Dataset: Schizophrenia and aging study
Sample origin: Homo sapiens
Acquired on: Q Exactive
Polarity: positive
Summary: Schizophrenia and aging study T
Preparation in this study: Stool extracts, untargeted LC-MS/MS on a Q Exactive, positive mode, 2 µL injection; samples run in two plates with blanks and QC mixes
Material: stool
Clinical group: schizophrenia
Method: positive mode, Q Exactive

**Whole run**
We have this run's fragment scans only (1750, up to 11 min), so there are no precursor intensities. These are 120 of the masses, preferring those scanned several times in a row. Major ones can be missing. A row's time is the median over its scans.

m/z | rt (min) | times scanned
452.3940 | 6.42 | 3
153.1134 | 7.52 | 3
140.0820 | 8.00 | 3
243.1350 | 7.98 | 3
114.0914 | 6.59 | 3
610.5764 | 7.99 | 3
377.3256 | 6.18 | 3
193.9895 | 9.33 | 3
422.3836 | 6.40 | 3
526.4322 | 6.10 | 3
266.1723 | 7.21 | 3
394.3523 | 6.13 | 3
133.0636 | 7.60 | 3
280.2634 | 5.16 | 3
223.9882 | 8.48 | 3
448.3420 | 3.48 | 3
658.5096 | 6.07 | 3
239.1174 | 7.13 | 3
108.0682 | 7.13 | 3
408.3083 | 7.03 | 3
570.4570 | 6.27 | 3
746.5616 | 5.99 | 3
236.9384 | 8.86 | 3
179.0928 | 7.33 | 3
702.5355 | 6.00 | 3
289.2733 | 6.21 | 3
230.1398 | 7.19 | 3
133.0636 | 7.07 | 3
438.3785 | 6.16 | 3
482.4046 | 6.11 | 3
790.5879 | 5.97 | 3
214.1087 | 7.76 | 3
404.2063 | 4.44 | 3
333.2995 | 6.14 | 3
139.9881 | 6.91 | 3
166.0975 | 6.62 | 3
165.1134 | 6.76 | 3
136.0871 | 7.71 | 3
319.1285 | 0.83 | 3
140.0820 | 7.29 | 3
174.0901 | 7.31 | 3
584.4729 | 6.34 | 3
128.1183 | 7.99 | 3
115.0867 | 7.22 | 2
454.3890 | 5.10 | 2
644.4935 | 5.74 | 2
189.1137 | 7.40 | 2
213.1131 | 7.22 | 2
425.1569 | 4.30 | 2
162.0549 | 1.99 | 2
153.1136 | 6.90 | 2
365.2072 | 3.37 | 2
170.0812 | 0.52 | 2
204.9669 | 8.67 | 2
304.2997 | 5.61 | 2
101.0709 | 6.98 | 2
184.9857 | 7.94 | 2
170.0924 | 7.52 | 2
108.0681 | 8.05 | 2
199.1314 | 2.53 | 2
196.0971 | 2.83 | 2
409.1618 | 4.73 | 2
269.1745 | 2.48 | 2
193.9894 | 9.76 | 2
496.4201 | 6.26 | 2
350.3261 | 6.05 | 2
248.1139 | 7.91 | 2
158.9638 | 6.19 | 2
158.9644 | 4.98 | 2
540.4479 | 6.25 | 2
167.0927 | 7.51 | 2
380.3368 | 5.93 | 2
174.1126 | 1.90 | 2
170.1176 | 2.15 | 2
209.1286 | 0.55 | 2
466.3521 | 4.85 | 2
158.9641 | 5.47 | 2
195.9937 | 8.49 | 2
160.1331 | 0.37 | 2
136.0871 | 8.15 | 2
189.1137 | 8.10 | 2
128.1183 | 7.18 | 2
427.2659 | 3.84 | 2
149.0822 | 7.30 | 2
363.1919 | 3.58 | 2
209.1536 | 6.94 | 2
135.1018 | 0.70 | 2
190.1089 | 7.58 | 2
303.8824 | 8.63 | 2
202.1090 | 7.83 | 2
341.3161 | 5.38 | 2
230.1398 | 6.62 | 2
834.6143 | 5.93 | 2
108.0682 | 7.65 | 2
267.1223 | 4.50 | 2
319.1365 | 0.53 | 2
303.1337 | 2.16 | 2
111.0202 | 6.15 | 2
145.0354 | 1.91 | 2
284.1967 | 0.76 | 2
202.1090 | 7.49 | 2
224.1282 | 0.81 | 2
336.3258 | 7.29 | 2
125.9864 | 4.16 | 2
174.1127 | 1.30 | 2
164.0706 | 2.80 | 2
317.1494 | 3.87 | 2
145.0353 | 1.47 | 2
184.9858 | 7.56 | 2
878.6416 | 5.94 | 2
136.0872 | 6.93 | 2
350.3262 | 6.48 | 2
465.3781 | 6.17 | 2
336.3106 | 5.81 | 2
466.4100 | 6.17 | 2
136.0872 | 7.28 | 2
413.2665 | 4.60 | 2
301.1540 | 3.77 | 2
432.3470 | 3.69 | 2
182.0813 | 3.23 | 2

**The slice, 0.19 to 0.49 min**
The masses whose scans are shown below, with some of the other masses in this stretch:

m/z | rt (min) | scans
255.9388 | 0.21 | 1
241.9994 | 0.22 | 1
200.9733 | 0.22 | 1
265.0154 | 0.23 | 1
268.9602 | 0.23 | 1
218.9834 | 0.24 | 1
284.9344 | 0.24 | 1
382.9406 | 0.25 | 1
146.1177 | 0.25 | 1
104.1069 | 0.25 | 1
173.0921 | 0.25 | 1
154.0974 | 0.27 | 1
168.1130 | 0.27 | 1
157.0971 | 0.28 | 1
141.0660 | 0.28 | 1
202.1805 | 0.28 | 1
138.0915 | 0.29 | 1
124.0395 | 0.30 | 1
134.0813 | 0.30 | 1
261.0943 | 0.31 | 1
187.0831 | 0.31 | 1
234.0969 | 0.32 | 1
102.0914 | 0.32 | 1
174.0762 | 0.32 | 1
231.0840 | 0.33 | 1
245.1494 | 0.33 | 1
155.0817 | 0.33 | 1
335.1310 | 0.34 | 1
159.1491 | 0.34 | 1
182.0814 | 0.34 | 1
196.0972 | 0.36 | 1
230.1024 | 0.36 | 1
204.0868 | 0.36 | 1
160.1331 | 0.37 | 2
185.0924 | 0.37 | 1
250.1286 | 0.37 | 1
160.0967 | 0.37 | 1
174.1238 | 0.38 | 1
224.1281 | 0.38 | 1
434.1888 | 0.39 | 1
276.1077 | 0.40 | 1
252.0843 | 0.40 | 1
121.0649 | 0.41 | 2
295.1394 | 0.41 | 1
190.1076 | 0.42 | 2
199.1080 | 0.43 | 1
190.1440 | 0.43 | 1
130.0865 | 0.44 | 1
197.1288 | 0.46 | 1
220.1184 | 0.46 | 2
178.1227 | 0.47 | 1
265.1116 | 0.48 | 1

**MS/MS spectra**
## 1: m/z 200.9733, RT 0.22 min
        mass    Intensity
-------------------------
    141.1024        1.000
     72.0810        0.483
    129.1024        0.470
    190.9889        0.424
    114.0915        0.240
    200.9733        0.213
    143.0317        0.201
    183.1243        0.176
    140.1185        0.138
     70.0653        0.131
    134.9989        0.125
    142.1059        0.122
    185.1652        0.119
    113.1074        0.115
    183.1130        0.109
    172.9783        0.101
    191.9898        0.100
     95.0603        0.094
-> Neutral losses: CO to 172.9783. No confident formula. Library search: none.

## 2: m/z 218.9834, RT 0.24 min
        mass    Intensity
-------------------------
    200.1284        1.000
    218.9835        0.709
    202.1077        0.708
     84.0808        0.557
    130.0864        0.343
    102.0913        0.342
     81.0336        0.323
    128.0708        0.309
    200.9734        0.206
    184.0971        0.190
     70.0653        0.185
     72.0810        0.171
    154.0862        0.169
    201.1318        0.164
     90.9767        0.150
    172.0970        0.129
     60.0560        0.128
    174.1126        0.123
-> Best ion formula, uncertain: C7H4N2NaO3S+. The call may need more than this one scan. Much of the strong signal is not assigned to this ion.

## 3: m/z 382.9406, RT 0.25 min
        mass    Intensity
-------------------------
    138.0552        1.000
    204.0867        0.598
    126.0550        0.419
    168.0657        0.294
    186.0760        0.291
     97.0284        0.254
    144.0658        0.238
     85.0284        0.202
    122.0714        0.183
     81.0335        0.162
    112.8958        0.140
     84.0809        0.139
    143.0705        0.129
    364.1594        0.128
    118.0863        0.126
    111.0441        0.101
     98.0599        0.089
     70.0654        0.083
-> Small ions: 168.0657 C8H10NO3+, 144.0658 C6H10NO3+, 143.0705 C7H11O3+, 138.0552 C7H8NO2+, 126.0550 C6H8NO2+, 122.0714 C6H8N3+, 118.0863 C5H12NO2+, 111.0441 C6H7O2+, 98.0599 C5H8NO+, 97.0284 C5H5O2+, 85.0284 C4H5O2+, 84.0809 C5H10N+, 81.0335 C5H5O+, 70.0654 C4H8N+. No confident formula. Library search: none.

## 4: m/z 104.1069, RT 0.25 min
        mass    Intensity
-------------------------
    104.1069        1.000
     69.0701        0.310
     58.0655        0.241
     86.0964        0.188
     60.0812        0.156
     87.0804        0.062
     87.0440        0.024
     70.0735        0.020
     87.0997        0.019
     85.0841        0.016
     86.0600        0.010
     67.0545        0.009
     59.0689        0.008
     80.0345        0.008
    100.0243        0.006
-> Composition C5H14NO+; not identified further. Estimated probability 1.00.
Assigned peaks: 58.0655 C3H8N+ (C2H6O lost); 60.0812 C3H10N+ (C2H4O lost); 69.0701 C5H9+ (H2O + NH3 lost); 86.0964 C5H12N+ (H2O lost); 87.0804 C5H11O+ (NH3 lost); 104.1069 precursor

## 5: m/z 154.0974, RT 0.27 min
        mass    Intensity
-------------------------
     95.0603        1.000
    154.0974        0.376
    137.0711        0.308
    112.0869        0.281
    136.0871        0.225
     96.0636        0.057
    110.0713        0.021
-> Best structure, with high confidence: N-Acetylhistamine, CC(=O)NCCc1c[nH]cn1 (C7H11N3O, [M+H]+). Estimated probability 0.92.
Assigned peaks: 95.0603 C5H7N2+ (*CCc1c[nH]cn1); 112.0869 C5H10N3+ (C2H2O lost); 136.0871 C7H10N3+ (H2O lost); 137.0711 C7H9N2O+ (NH3 lost); 154.0974 precursor
Ranked candidates for C7H11N3O [M+H]+: N-Acetylhistamine, CC(=O)NCCc1c[nH]cn1 92%; something else 8%

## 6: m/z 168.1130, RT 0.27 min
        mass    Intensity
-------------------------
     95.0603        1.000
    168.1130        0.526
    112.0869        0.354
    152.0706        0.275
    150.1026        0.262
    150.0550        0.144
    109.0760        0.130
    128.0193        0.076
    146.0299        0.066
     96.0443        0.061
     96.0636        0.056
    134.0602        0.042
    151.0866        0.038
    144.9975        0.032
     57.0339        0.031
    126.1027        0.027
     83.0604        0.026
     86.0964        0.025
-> [M+H]+ of C8H13N3O; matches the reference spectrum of CCC(=O)NCCc1c[nH]cn1.
Assigned peaks: 57.0339 C3H5O+ (C5H9N3 lost); 83.0604 C4H7N2+ (*Cc1c[nH]cn1); 95.0603 C5H7N2+ (*CCc1c[nH]cn1); 96.0443 C5H6NO+ (C3H8N2 lost); 109.0760 C6H9N2+ (C2H5NO lost); 112.0869 C5H10N3+ (*NCCc1c[nH]cn1); 150.1026 C8H12N3+ (H2O lost); 151.0866 C8H11N2O+ (NH3 lost); 168.1130 precursor

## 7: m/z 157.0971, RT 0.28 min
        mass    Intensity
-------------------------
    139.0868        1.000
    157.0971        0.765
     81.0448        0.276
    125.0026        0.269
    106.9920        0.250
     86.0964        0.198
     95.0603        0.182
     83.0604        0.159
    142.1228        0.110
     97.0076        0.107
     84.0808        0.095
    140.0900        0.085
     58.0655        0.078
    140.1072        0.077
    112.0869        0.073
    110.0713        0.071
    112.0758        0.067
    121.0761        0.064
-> Composition C7H13N2O2+; not identified further. Estimated probability 1.00.
Assigned peaks: 58.0655 C3H8N+ (C4H5NO2 lost); 81.0448 C4H5N2+ (C3H8O2 lost); 83.0604 C4H7N2+ (C3H6O2 lost); 84.0808 C5H10N+ (C2H3NO2 lost); 86.0964 C5H12N+ (C2HNO2 lost); 95.0603 C5H7N2+ (C2H6O2 lost); 112.0758 C6H10NO+ (CH3NO lost); 121.0761 C7H9N2+ (2 H2O lost); 139.0868 C7H11N2O+ (H2O lost); 157.0971 precursor

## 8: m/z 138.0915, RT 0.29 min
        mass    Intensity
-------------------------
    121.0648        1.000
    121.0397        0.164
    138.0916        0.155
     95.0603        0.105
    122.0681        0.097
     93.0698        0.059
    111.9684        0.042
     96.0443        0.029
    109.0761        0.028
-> Composition C8H12NO+; not identified further. Estimated probability 1.00.
Assigned peaks: 93.0698 C7H9+ (CH3NO lost); 121.0648 C8H9O+ (NH3 lost); 138.0916 precursor

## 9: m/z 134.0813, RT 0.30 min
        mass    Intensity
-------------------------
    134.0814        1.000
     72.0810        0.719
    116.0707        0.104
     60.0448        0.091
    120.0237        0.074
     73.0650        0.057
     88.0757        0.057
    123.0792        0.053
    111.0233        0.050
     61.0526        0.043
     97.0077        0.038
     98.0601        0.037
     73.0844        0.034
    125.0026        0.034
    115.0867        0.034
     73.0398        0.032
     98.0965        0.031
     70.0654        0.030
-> C5H12NO3+; most likely C5H11NO3 as [M+H]+. No structure assigned. Estimated probability 0.81.
Assigned peaks: 60.0448 C2H6NO+ (C3H6O2 lost); 70.0654 C4H8N+ (CH2O2 + H2O lost); 72.0810 C4H10N+ (CH2O3 lost); 73.0650 C4H9O+ (CH3NO2 lost); 88.0757 C4H10NO+ (CH2O2 lost); 98.0601 C5H8NO+ (2 H2O lost); 116.0707 C5H10NO2+ (H2O lost); 134.0814 precursor

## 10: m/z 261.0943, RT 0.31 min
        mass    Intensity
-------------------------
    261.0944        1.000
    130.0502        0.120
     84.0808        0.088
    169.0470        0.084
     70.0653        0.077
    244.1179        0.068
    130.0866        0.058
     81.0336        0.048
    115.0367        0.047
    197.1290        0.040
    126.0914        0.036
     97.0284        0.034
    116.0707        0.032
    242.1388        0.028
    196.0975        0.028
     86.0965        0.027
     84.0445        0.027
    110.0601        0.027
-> Neutral losses: C6H10O4 to 115.0367. Small ions: 130.0866 C6H12NO2+, 130.0502 C5H8NO3+, 126.0914 C7H12NO+, 116.0707 C5H10NO2+, 110.0601 C6H8NO+, 97.0284 C5H5O2+, 86.0965 C5H12N+, 84.0808 C5H10N+, 84.0445 C4H6NO+, 81.0336 C5H5O+, 70.0653 C4H8N+. Often a marker: 86.0965 (leucine or isoleucine immonium), 84.0808 (lysine or pipecolate immonium), 84.0445 (glutamate or glutamine fragment); isomers are possible. No confident formula. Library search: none.

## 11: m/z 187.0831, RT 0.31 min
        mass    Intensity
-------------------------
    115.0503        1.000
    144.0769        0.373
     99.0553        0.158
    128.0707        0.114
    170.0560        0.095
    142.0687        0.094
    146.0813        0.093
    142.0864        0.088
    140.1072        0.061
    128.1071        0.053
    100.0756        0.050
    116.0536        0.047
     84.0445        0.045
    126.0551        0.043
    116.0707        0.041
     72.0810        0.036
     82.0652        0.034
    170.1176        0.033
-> C6H11N4O3+; most likely C6H10N4O3 as [M+H]+. No structure assigned. Estimated probability 0.77.
Assigned peaks: 84.0445 C4H6NO+ (C2H5N3O2 lost); 99.0553 C4H7N2O+ (C2H4N2O2 lost); 100.0756 C5H10NO+ (CHN3O2 lost); 115.0503 C4H7N2O2+ (C2H4N2O lost); 116.0707 C5H10NO2+ (CHN3O lost); 144.0769 C5H10N3O2+ (HNCO lost); 170.0560 C6H8N3O3+ (NH3 lost)

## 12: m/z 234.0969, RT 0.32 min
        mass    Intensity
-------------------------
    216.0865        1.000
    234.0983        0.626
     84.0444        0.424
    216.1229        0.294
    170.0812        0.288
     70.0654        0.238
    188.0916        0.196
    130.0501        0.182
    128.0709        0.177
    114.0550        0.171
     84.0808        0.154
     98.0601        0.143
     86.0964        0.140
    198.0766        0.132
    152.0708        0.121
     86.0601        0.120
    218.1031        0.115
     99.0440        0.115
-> C9H16NO6+; most likely C9H15NO6 as [M+H]+. No structure assigned. Estimated probability 0.86.
Assigned peaks: 70.0654 C4H8N+ (C5H8O6 lost); 84.0444 C4H6NO+ (C5H10O5 lost); 84.0808 C5H10N+ (C4H6O6 lost); 86.0601 C4H8NO+ (C5H8O5 lost); 86.0964 C5H12N+ (C4H4O6 lost); 98.0601 C5H8NO+ (C4H8O5 lost); 99.0440 C5H7O2+ (C4H9NO4 lost); 114.0550 C5H8NO2+ (C4H8O4 lost); 128.0709 C6H10NO2+ (C3H6O4 lost); 130.0501 C5H8NO3+ (C4H8O3 lost); 152.0708 C8H10NO2+; 170.0812 C8H12NO3+ (CH2O2 + H2O lost); 188.0916 C8H14NO4+ (CH2O2 lost); 198.0766 C9H12NO4+ (2 H2O lost); 216.0865 C9H14NO5+ (H2O lost); 234.0983 precursor

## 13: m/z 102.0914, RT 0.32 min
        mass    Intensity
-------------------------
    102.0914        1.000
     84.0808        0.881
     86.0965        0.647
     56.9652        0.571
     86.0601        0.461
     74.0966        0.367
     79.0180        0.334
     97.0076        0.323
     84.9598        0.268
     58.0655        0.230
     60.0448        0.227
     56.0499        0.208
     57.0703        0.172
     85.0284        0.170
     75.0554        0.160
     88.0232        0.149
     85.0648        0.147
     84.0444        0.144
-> Composition C5H12NO+; not identified further. Possibly formed in the source. Estimated probability 0.99.
Assigned peaks: 56.0499 C3H6N+ (C2H6O lost); 57.0703 C4H9+ (CH3NO lost); 58.0655 C3H8N+ (C2H4O lost); 60.0448 C2H6NO+ (C3H6 lost); 74.0966 C4H12N+ (CO lost); 84.0808 C5H10N+ (H2O lost); 85.0648 C5H9O+ (NH3 lost); 86.0601 C4H8NO+ (CH4 lost); 102.0914 precursor

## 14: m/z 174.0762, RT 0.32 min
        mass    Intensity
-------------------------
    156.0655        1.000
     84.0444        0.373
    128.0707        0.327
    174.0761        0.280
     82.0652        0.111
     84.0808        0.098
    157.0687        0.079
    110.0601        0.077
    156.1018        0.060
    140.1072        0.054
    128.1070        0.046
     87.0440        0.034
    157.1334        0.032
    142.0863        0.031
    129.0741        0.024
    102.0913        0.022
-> C7H12NO4+; most likely C7H11NO4 as [M+H]+. No structure assigned. Estimated probability 0.88.
Assigned peaks: 82.0652 C5H8N+ (C2H4O4 lost); 84.0444 C4H6NO+ (C3H6O3 lost); 84.0808 C5H10N+ (C2H2O4 lost); 110.0601 C6H8NO+ (CH2O2 + H2O lost); 128.0707 C6H10NO2+ (CH2O2 lost); 156.0655 C7H10NO3+ (H2O lost); 174.0761 precursor

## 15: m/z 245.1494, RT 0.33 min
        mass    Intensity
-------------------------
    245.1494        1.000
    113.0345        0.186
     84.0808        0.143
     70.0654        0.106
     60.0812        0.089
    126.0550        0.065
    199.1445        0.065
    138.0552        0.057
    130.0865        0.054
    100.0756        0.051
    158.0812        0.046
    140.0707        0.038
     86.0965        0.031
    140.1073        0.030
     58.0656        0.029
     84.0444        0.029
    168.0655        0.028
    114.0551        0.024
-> Composition C11H21N2O4+; not identified further. Estimated probability 0.98.
Assigned peaks: 58.0656 C3H8N+ (C8H13NO4 lost); 60.0812 C3H10N+ (C8H11NO4 lost); 70.0654 C4H8N+ (C7H13NO4 lost); 84.0444 C4H6NO+ (C7H15NO3 lost); 84.0808 C5H10N+ (C6H11NO4 lost); 86.0965 C5H12N+ (C6H9NO4 lost); 100.0756 C5H10NO+ (C6H11NO3 lost); 113.0345 C4H5N2O2+ (C7H16O2 lost); 114.0551 C5H8NO2+ (C6H13NO2 lost); 126.0550 C6H8NO2+ (C5H13NO2 lost); 130.0865 C6H12NO2+ (C5H9NO2 lost); 140.0707 C7H10NO2+ (C4H11NO2 lost); 140.1073 C8H14NO+ (C3H7NO3 lost); 158.0812 C7H12NO3+ (C4H9NO lost); 168.0655 C8H10NO3+; 199.1445 C10H19N2O2+ (CH2O2 lost); 245.1494 precursor

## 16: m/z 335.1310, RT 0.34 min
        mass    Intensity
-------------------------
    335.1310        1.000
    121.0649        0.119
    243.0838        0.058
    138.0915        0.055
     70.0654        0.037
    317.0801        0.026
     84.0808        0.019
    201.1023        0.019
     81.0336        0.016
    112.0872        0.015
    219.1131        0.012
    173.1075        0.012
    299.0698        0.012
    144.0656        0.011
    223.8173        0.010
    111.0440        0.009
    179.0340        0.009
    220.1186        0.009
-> Small ions: 144.0656 C6H10NO3+, 138.0915 C8H12NO+, 121.0649 C8H9O+, 112.0872 C5H10N3+, 111.0440 C6H7O2+, 84.0808 C5H10N+, 81.0336 C5H5O+, 70.0654 C4H8N+. Often a marker: 84.0808 (lysine or pipecolate immonium), 70.0654 (proline immonium); isomers are possible. No confident formula. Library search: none.

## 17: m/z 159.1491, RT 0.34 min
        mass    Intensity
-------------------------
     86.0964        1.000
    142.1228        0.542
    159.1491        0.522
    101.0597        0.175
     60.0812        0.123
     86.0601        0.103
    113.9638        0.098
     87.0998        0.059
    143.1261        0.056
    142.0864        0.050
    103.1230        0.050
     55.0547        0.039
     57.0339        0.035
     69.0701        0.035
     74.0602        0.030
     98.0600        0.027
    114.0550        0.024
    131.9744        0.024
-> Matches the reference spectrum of C3:0 Cadaverine. Formula C8H18N2O, ion [M+H]+, structure C(C)C(=O)NCCCCCN.
Assigned peaks: 55.0547 C4H7+ (C4H12N2O lost); 57.0339 C3H5O+ (C5H14N2 lost); 60.0812 C3H10N+ (C5H9NO lost); 69.0701 C5H9+ (C3H10N2O lost); 74.0602 C3H8NO+ (C5H11N lost); 86.0601 C4H8NO+ (*CNC(=O)CC); 86.0964 C5H12N+ (*CCCCCN); 103.1230 C5H15N2+ (*NCCCCCN); 142.1228 C8H16NO+ (NH3 lost); 159.1491 precursor

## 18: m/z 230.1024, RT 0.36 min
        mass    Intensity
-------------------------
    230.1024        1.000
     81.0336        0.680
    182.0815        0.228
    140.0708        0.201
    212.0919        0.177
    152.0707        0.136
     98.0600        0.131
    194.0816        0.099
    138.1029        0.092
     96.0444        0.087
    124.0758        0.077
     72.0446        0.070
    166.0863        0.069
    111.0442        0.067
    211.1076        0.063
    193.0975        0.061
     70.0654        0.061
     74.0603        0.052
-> Composition C10H16NO5+; not identified further. Estimated probability 0.93.
Assigned peaks: 70.0654 C4H8N+ (C6H8O5 lost); 72.0446 C3H6NO+ (C7H10O4 lost); 74.0603 C3H8NO+ (C7H8O4 lost); 81.0336 C5H5O+ (C5H11NO4 lost); 96.0444 C5H6NO+ (C5H10O4 lost); 98.0600 C5H8NO+ (C5H8O4 lost); 111.0442 C6H7O2+ (C4H9NO3 lost); 124.0758 C7H10NO+ (C3H6O4 lost); 140.0708 C7H10NO2+ (C3H6O3 lost); 152.0707 C8H10NO2+ (C2H6O3 lost); 166.0863 C9H12NO2+ (CH2O2 + H2O lost); 182.0815 C9H12NO3+ (CH4O2 lost); 194.0816 C10H12NO3+ (2 H2O lost); 212.0919 C10H14NO4+ (H2O lost); 230.1024 precursor

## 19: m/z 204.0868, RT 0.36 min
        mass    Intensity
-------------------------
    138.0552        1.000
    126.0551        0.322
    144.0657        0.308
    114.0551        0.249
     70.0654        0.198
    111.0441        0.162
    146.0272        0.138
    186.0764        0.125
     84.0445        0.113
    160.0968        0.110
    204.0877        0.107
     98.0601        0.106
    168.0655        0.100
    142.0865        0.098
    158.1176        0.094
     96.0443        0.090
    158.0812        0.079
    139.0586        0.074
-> Composition C8H14NO5+; not identified further. Estimated probability 1.00. Likely class: Organooxygen compounds. Possibly formed in the source.
Assigned peaks: 70.0654 C4H8N+ (C4H6O5 lost); 84.0445 C4H6NO+ (C4H8O4 lost); 96.0443 C5H6NO+ (C3H8O4 lost); 98.0601 C5H8NO+ (C3H6O4 lost); 111.0441 C6H7O2+ (C2H7NO3 lost); 114.0551 C5H8NO2+ (C3H6O3 lost); 126.0551 C6H8NO2+ (C2H6O3 lost); 138.0552 C7H8NO2+; 142.0865 C7H12NO2+ (CH2O3 lost); 144.0657 C6H10NO3+ (C2H4O2 lost); 158.0812 C7H12NO3+ (CH2O2 lost); 160.0968 C7H14NO3+ (CO2 lost); 168.0655 C8H10NO3+ (2 H2O lost); 186.0764 C8H12NO4+ (H2O lost); 204.0877 precursor

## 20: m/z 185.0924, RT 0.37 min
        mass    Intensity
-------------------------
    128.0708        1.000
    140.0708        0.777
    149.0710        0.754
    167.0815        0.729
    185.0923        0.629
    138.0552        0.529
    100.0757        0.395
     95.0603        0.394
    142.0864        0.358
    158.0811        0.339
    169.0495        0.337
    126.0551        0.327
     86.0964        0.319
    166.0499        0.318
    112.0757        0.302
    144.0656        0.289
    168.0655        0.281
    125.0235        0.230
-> Composition C8H13N2O3+; not identified further. Estimated probability 0.96.
Assigned peaks: 86.0964 C5H12N+ (C3HNO3 lost); 95.0603 C5H7N2+ (C3H6O3 lost); 100.0757 C5H10NO+ (C3H3NO2 lost); 112.0757 C6H10NO+ (C2H3NO2 lost); 125.0235 C6H5O3+ (C2H8N2 lost); 126.0551 C6H8NO2+ (C2H5NO lost); 128.0708 C6H10NO2+ (C2H3NO lost); 138.0552 C7H8NO2+ (CH5NO lost); 140.0708 C7H10NO2+ (CH3NO lost); 142.0864 C7H12NO2+ (HNCO lost); 144.0656 C6H10NO3+ (C2H3N lost); 149.0710 C8H9N2O+ (2 H2O lost); 158.0811 C7H12NO3+ (HCN lost); 167.0815 C8H11N2O2+ (H2O lost); 168.0655 C8H10NO3+ (NH3 lost); 185.0923 precursor

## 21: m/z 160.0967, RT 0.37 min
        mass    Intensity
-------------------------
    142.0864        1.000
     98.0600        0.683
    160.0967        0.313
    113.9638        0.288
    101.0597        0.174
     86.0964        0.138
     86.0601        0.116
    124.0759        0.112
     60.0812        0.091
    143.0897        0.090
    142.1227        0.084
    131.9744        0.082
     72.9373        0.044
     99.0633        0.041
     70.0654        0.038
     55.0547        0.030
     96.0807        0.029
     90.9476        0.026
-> C7H14NO3+; most likely C7H13NO3 as [M+H]+. No structure assigned. Estimated probability 0.99.
Assigned peaks: 60.0812 C3H10N+ (C4H4O3 lost); 86.0601 C4H8NO+ (C3H6O2 lost); 86.0964 C5H12N+ (C2H2O3 lost); 98.0600 C5H8NO+ (C2H6O2 lost); 101.0597 C5H9O2+ (C2H5NO lost); 124.0759 C7H10NO+ (2 H2O lost); 142.0864 C7H12NO2+ (H2O lost); 160.0967 precursor
Ranked candidates for C7H13NO3 [M+H]+: 1-(2,3-dihydroxypropyl)pyrrolidin-2-one, O=C1CCCN1CC(O)CO (in silico) 19%; something else 81%

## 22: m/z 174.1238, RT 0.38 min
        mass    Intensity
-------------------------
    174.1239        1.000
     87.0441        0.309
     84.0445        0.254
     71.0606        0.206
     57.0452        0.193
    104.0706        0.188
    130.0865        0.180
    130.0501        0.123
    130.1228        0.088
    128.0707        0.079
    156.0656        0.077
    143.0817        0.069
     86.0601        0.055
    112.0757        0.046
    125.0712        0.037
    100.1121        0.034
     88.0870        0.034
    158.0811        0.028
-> C7H16N3O2+; most likely C7H15N3O2 as [M+H]+. No structure assigned. Estimated probability 0.90. Likely class: Carboxylic acids and derivatives.
Assigned peaks: 57.0452 C2H5N2+ (C5H11NO2 lost); 71.0606 C3H7N2+ (C4H9NO2 lost); 84.0445 C4H6NO+ (C3H10N2O lost); 86.0601 C4H8NO+ (C3H8N2O lost); 87.0441 C4H7O2+ (C3H9N3 lost); 88.0870 C3H10N3+ (C4H6O2 lost); 100.1121 C6H14N+ (CH2N2O2 lost); 104.0706 C4H10NO2+ (C3H6N2 lost); 112.0757 C6H10NO+ (CH6N2O lost); 125.0712 C6H9N2O+; 128.0707 C6H10NO2+ (CH6N2 lost); 130.0865 C6H12NO2+ (CH4N2 lost); 143.0817 C6H11N2O2+ (CH5N lost); 174.1239 precursor
Ranked candidates for C7H15N3O2 [M+H]+: CN=C(NC)NCCCC(=O)O (in silico) 22%; something else 78%

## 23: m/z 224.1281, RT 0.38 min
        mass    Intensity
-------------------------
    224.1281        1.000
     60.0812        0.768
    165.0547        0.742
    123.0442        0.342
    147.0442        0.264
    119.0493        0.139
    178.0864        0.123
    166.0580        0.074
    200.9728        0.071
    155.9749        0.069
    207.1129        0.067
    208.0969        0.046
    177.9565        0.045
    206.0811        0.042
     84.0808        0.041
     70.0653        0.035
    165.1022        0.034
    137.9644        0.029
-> Composition C12H18NO3+; not identified further. Estimated probability 1.00.
Assigned peaks: 60.0812 C3H10N+ (C9H8O3 lost); 70.0653 C4H8N+ (C8H10O3 lost); 84.0808 C5H10N+ (C7H8O3 lost); 119.0493 C8H7O+ (C4H11NO2 lost); 123.0442 C7H7O2+ (C5H11NO lost); 147.0442 C9H7O2+; 165.0547 C9H9O3+ (C3H9N lost); 178.0864 C10H12NO2+ (C2H6O lost); 208.0969 C11H14NO3+ (CH4 lost); 224.1281 precursor

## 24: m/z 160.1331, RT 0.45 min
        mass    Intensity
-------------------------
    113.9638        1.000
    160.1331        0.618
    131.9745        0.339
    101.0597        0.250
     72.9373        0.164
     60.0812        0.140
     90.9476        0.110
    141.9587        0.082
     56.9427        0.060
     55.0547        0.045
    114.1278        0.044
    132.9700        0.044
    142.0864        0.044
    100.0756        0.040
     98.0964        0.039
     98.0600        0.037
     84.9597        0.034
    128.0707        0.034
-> Composition C8H18NO2+; not identified further. Much of the strong signal is not assigned to this ion.

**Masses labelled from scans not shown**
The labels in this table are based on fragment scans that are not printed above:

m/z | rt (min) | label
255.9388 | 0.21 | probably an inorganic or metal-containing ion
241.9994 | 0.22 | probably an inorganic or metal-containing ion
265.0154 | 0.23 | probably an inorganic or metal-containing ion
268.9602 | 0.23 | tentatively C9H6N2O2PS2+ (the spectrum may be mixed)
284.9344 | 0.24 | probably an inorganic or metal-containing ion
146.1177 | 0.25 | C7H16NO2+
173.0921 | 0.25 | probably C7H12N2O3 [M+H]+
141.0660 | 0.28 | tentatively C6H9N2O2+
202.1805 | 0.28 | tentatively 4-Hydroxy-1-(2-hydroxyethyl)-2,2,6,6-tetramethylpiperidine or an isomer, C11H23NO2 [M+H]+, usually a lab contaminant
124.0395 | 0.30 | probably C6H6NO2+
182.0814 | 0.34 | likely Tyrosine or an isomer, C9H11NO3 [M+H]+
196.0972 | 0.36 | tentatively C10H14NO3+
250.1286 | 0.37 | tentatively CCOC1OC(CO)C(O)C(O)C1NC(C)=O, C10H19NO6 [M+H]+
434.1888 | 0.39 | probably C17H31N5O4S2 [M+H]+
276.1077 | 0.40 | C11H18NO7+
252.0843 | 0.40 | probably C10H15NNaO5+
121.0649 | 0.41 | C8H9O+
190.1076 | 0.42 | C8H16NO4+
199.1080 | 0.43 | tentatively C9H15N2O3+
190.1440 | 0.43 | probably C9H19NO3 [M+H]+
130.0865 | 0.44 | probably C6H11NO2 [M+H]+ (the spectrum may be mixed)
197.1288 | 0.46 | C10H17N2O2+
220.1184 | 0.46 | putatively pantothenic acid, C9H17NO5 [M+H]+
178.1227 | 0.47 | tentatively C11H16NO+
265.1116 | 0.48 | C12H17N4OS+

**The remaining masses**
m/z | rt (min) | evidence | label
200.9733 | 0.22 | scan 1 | unknown
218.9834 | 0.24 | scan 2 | tentatively C7H4N2NaO3S+ (the spectrum may be mixed)
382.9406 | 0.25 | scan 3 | unknown
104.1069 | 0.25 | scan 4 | C5H14NO+
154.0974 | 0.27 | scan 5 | N-Acetylhistamine, C7H11N3O [M+H]+
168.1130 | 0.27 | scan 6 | putatively CCC(=O)NCCc1c[nH]cn1, C8H13N3O [M+H]+
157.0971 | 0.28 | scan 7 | C7H13N2O2+
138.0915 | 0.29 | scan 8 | C8H12NO+
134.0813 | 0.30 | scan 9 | probably C5H11NO3 [M+H]+
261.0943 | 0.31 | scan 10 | unknown
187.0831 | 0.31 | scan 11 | probably C6H10N4O3 [M+H]+
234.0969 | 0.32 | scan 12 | probably C9H15NO6 [M+H]+
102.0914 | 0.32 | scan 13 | C5H12NO+
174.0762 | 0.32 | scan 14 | probably C7H11NO4 [M+H]+
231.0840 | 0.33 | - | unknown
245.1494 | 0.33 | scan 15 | C11H21N2O4+
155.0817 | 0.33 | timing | probably [M+H-H2O]+ of the molecule that gives 173.0921 (C7H12N2O3)
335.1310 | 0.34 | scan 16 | unknown
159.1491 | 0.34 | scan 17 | putatively C3:0 Cadaverine, C8H18N2O [M+H]+
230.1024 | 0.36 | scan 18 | C10H16NO5+
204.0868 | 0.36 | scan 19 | C8H14NO5+
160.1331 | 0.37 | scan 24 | probably C8H18NO2+ (the spectrum may be mixed)
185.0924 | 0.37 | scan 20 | C8H13N2O3+
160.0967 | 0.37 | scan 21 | probably C7H13NO3 [M+H]+
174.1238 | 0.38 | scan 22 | probably C7H15N3O2 [M+H]+
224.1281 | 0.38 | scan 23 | C12H18NO3+
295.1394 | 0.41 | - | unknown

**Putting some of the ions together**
- At 0.25 min, 2 masses probably come from one molecule, C7H12N2O3: 173.0921 [M+H]+ and 155.0817 [M+H-H2O]+.